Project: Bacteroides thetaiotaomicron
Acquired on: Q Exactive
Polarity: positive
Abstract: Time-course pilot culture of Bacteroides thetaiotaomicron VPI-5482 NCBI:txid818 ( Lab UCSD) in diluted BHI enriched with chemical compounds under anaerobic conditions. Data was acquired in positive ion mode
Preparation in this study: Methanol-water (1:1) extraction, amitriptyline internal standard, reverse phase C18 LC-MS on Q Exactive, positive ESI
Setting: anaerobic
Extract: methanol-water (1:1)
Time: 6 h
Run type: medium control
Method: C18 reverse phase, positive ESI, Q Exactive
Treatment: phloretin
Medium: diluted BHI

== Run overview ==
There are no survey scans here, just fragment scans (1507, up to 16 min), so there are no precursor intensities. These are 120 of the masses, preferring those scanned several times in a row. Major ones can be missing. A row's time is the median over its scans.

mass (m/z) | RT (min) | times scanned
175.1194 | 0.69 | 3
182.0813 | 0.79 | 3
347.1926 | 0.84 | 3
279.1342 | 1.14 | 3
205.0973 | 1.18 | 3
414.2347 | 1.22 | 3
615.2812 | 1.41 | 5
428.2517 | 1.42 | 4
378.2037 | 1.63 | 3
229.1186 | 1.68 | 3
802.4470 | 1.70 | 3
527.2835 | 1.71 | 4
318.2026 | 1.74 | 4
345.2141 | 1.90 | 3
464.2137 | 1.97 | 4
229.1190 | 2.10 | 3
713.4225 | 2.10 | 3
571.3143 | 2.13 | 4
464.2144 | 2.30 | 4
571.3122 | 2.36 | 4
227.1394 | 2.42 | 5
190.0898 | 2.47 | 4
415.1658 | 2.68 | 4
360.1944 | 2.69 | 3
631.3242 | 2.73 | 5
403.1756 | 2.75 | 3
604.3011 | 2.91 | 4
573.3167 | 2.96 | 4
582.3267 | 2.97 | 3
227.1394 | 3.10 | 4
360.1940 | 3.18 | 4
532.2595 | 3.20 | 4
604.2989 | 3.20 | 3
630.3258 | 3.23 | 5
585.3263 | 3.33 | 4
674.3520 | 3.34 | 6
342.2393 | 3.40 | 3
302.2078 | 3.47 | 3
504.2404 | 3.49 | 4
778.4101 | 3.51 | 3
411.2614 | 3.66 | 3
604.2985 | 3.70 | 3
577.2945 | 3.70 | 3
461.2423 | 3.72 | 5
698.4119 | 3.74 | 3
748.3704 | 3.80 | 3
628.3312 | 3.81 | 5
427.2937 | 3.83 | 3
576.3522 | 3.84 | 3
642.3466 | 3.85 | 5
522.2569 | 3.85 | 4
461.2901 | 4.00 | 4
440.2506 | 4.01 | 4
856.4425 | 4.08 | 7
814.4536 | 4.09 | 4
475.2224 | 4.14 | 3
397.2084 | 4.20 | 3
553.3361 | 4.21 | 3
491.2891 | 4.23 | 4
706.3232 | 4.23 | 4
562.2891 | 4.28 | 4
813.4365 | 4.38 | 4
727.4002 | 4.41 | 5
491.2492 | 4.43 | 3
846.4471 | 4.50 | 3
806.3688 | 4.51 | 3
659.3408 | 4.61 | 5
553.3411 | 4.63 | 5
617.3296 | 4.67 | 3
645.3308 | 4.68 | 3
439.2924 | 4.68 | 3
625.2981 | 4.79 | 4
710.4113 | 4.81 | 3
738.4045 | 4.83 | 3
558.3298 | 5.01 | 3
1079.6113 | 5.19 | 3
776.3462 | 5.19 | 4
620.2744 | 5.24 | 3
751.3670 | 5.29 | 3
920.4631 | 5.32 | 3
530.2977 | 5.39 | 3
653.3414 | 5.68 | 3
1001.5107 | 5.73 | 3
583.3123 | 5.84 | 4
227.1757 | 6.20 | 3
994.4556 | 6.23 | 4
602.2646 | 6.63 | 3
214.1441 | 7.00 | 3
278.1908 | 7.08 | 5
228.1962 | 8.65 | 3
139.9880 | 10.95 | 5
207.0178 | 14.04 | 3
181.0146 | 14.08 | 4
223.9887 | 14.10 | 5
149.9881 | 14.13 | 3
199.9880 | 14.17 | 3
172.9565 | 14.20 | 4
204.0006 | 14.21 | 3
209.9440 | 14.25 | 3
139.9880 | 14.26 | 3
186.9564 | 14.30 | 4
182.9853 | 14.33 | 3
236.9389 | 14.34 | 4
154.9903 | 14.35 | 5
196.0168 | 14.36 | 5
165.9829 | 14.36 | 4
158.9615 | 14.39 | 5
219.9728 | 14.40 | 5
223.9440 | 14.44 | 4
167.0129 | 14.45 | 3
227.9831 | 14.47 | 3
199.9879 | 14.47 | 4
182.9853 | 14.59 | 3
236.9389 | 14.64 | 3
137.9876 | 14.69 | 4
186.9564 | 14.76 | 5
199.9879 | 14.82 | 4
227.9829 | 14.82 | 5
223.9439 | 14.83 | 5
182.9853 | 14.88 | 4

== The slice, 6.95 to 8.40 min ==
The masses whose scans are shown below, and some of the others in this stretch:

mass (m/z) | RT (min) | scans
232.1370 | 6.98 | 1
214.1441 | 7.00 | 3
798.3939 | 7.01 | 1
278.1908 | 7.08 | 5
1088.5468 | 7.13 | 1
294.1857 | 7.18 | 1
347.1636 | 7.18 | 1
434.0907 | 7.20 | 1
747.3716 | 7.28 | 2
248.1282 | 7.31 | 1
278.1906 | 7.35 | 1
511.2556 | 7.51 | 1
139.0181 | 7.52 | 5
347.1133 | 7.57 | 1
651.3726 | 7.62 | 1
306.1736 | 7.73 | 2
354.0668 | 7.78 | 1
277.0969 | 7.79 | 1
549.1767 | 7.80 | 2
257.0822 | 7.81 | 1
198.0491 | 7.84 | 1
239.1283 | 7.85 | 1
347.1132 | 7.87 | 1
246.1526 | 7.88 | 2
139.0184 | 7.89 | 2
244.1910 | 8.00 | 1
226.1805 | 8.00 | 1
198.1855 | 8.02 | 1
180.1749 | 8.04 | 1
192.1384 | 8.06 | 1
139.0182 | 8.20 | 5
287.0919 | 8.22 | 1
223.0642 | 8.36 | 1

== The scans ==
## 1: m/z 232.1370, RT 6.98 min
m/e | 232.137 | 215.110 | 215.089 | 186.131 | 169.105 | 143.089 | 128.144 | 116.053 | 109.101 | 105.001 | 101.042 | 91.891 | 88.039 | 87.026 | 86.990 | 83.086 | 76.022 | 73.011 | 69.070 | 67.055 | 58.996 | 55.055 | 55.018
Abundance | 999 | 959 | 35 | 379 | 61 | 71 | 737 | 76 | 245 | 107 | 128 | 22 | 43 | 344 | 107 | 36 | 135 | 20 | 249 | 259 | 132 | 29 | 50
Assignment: [M+H]+ of C11H21NO2S, probably 2-heptyl-1,3-thiazolidine-4-carboxylic acid, CCCCCCCC1NC(C(=O)O)CS1.
Assigned peaks: 55.018: C3H3O+ | 58.996: C2H3S+ | 67.055: C5H7+ | 69.070: C5H9+ | 76.022: C2H6NS+ | 86.990: C3H3OS+ | 87.026: C4H7S+ | 88.039: C3H6NO2+ | 101.042: C5H9S+ | 105.001: C3H5O2S+ | 109.101: C8H13+ | 116.053: C5H10NS+ | 128.144: C8H18N+ | 143.089: C8H15S+ (C3H7NO2 lost) | 169.105: C10H17S+ (CH5NO2 lost) | 186.131: C10H20NS+ (CH2O2 lost) | 215.110: C11H19O2S+ (NH3 lost) | 232.137: C11H22NO2S+ precursor
Possible structures for C11H21NO2S [M+H]+ (probability): 2-heptyl-1,3-thiazolidine-4-carboxylic acid, CCCCCCCC1NC(C(=O)O)CS1: 71% | 2-heptan-3-yl-1,3-thiazolidine-4-carboxylic acid, CCCCC(CC)C1NC(C(=O)O)CS1: 3% | none of these: 26%

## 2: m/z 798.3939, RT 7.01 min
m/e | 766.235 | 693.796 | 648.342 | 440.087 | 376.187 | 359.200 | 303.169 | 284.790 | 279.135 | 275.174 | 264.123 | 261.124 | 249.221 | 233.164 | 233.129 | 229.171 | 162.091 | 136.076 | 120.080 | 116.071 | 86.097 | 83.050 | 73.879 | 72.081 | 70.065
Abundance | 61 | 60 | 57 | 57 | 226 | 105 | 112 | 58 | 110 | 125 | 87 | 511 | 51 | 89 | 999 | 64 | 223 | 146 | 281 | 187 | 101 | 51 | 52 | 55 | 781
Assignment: Ion formula probably C40H56N5O12+.
Assigned peaks: 70.065: C4H8N+ | 72.081: C4H10N+ | 83.050: C5H7O+ | 86.097: C5H12N+ | 116.071: C5H10NO2+ | 120.080: C8H10N+ | 136.076: C8H10NO+ | 162.091: C10H12NO+ | 229.171: C15H21N2+ | 233.129: C13H17N2O2+ | 233.164: C14H21N2O+ | 249.221: C17H29O+ | 261.124: C14H17N2O3+ | 264.123: C14H18NO4+ | 275.174: C14H21N5O+• | 279.135: C14H19N2O4+ | 303.169: C15H21N5O2+• | 359.200: C25H27O2+ | 376.187: C19H26N3O5+

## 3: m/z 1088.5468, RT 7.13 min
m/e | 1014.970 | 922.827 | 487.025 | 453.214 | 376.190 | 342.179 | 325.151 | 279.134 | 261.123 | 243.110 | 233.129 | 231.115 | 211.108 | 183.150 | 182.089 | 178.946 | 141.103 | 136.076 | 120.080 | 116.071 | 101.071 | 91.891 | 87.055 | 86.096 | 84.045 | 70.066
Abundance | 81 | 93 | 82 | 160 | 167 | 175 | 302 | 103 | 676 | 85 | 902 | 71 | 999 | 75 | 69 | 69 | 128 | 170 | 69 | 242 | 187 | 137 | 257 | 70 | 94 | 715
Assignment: Ion formula probably C53H74N11O14+.
Assigned peaks: 70.066: C4H8N+ | 84.045: C4H6NO+ | 86.096: C5H12N+ | 87.055: C3H7N2O+ | 101.071: C4H9N2O+ | 116.071: C5H10NO2+ | 120.080: C8H10N+ | 136.076: C8H10NO+ | 141.103: C7H13N2O+ | 183.150: C10H19N2O+ | 211.108: C10H15N2O3+ | 233.129: C13H17N2O2+ | 243.110: C10H11N8+ | 261.123: C14H17N2O3+ | 279.134: C14H19N2O4+ | 342.179: C15H20N9O+

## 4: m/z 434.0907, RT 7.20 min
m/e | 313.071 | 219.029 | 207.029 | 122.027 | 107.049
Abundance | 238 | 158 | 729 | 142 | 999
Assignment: Likely formula C20H19NO8S ([M+H]+, ion C20H20NO8S+).
Assigned peaks: 107.049: C7H7O+ | 122.027: C3H8NO2S+ | 207.029: C10H7O5+ | 219.029: C11H7O5+ | 313.071: C17H13O6+

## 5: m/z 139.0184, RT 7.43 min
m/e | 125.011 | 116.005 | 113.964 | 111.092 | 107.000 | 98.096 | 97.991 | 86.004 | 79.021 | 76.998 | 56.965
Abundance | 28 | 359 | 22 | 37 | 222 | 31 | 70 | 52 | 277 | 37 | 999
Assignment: Likely calcium adduct ion: CaC4H7N2O+.

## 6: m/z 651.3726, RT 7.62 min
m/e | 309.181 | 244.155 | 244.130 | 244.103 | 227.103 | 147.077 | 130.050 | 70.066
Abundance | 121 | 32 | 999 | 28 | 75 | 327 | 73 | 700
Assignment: Ion formula probably C31H51N6O9+.
Assigned peaks: 70.066: C4H8N+ | 130.050: C5H8NO3+ | 147.077: C5H11N2O3+ | 227.103: C10H15N2O4+ | 244.130: C10H18N3O4+ | 309.181: C16H25N2O4+

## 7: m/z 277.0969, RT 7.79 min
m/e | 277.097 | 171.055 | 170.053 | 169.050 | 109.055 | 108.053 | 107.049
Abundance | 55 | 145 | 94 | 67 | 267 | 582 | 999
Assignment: By mass alone: 169.050 C8H9O4+, 107.049 C7H7O+. Tentative formulas, best first: C9H17N4O4S+ 0.51. The first would be C9H16N4O4S as [M+H]+. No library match.

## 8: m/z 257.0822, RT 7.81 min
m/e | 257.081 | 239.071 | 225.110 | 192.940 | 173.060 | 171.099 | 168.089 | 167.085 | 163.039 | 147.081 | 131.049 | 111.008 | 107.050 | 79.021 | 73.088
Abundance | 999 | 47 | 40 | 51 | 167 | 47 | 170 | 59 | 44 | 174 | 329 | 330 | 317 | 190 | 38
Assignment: Mass differences fit H2O to 239.071. By mass alone: 111.008 C5H3O3+, 107.050 C7H7O+. Tentative formulas, best first: C10H18NaO4S+ 0.11. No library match.

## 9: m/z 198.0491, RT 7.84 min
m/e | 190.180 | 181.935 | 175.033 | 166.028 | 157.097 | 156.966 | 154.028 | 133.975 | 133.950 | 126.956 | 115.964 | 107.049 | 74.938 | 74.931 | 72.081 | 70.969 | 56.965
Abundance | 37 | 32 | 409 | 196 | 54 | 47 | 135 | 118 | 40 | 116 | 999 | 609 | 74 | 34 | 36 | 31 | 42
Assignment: No confident formula. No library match.

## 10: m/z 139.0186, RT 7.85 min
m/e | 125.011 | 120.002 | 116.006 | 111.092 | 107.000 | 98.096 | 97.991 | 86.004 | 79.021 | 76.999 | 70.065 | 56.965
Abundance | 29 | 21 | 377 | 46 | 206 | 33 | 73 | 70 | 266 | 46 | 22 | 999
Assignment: Likely calcium adduct ion: CaC4H7N2O+.

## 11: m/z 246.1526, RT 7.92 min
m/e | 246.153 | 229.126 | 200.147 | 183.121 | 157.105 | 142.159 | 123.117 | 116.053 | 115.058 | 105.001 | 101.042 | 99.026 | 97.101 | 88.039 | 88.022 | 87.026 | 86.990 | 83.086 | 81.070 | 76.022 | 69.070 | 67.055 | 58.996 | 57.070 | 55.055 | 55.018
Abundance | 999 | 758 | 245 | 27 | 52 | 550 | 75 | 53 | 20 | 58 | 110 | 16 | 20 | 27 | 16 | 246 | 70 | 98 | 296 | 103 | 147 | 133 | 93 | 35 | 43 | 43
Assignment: [M+H]+ of C12H23NO2S, probably 2-octyl-1,3-thiazolidine-4-carboxylic acid, CCCCCCCCC1NC(C(=O)O)CS1. Likely class: Carboxylic acids and derivatives.
Assigned peaks: 55.018: C3H3O+ | 55.055: C4H7+ | 57.070: C4H9+ from *CCCC | 58.996: C2H3S+ | 67.055: C5H7+ | 69.070: C5H9+ | 76.022: C2H6NS+ | 81.070: C6H9+ | 83.086: C6H11+ | 86.990: C3H3OS+ | 87.026: C4H7S+ | 101.042: C5H9S+ | 105.001: C3H5O2S+ | 116.053: C5H10NS+ | 123.117: C9H15+ | 142.159: C9H20N+ | 157.105: C9H17S+ (C3H7NO2 lost) | 200.147: C11H22NS+ (CH2O2 lost) | 229.126: C12H21O2S+ (NH3 lost) | 246.153: C12H24NO2S+ precursor
Possible structures for C12H23NO2S [M+H]+ (probability): 2-octyl-1,3-thiazolidine-4-carboxylic acid, CCCCCCCCC1NC(C(=O)O)CS1: 70% | none of these: 30%

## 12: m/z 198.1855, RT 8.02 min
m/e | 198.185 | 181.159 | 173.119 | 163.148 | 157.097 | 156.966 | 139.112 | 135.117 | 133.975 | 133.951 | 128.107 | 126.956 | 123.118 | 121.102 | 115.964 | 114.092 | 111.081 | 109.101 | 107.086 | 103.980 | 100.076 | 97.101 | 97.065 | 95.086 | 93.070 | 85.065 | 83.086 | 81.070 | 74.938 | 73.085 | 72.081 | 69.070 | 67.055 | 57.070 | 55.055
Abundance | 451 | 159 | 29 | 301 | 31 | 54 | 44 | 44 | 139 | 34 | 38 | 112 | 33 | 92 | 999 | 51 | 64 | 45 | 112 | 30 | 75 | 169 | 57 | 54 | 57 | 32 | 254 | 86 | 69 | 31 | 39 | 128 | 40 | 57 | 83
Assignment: Composition C12H24NO+; not identified further.

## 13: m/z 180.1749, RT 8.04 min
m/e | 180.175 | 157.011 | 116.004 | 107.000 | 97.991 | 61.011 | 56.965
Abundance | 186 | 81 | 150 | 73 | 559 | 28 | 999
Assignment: Composition C12H22N+; not identified further. May be an in-source fragment. Much of the strong signal is not assigned to this ion.

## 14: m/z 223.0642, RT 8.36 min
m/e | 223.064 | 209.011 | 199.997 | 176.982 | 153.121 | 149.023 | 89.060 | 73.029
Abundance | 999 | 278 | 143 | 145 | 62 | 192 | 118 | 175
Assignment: By mass alone: 89.060 C4H9O2+, 73.029 C3H5O2+. Possible markers: 89.060 (polyethylene glycol unit). No confident formula. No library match.

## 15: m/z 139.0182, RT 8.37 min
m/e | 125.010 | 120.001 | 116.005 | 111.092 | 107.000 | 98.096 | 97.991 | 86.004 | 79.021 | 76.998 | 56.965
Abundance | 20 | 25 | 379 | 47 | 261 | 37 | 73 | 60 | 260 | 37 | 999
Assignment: Likely calcium adduct ion: CaC4H7N2O+.

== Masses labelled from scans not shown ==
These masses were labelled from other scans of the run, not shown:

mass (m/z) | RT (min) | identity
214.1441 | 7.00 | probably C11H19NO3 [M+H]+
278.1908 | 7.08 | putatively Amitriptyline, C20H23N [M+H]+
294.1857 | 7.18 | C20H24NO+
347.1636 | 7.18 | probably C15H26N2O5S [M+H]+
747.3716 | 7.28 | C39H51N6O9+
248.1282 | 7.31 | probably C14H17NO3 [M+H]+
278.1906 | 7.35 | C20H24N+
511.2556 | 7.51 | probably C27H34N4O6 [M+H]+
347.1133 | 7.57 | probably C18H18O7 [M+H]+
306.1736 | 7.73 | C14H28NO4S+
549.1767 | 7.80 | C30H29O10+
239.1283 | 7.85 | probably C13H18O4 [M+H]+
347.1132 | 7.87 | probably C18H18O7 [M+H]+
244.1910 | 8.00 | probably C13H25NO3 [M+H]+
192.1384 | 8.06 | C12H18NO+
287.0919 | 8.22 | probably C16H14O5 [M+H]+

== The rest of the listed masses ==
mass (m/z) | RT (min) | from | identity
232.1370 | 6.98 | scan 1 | likely 2-heptyl-1,3-thiazolidine-4-carboxylic acid, C11H21NO2S [M+H]+
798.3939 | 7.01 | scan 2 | tentatively C40H56N5O12+
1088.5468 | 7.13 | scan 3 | tentatively C53H74N11O14+
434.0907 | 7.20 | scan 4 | probably C20H19NO8S [M+H]+
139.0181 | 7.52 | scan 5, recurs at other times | probably a calcium adduct ion (perhaps background, or a peak's tail)
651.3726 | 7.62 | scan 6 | tentatively C31H51N6O9+
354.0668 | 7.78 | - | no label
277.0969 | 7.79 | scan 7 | no label
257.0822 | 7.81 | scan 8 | no label
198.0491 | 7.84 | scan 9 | no label
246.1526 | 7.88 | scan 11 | likely 2-octyl-1,3-thiazolidine-4-carboxylic acid, C12H23NO2S [M+H]+
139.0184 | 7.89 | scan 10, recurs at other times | probably a calcium adduct ion (perhaps background, or a peak's tail)
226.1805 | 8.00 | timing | probably [M+H-H2O]+ of the molecule that gives 244.1910 (C13H25NO3)
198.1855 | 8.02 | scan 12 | probably C12H24NO+
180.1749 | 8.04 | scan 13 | probably C12H22N+ (the spectrum may be mixed)
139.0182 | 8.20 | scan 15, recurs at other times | probably a calcium adduct ion (perhaps background, or a peak's tail)
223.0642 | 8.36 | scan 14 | no label

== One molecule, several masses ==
- At 8.00 min, 2 masses probably come from one molecule, C13H25NO3: 244.1910 [M+H]+ and 226.1805 [M+H-H2O]+.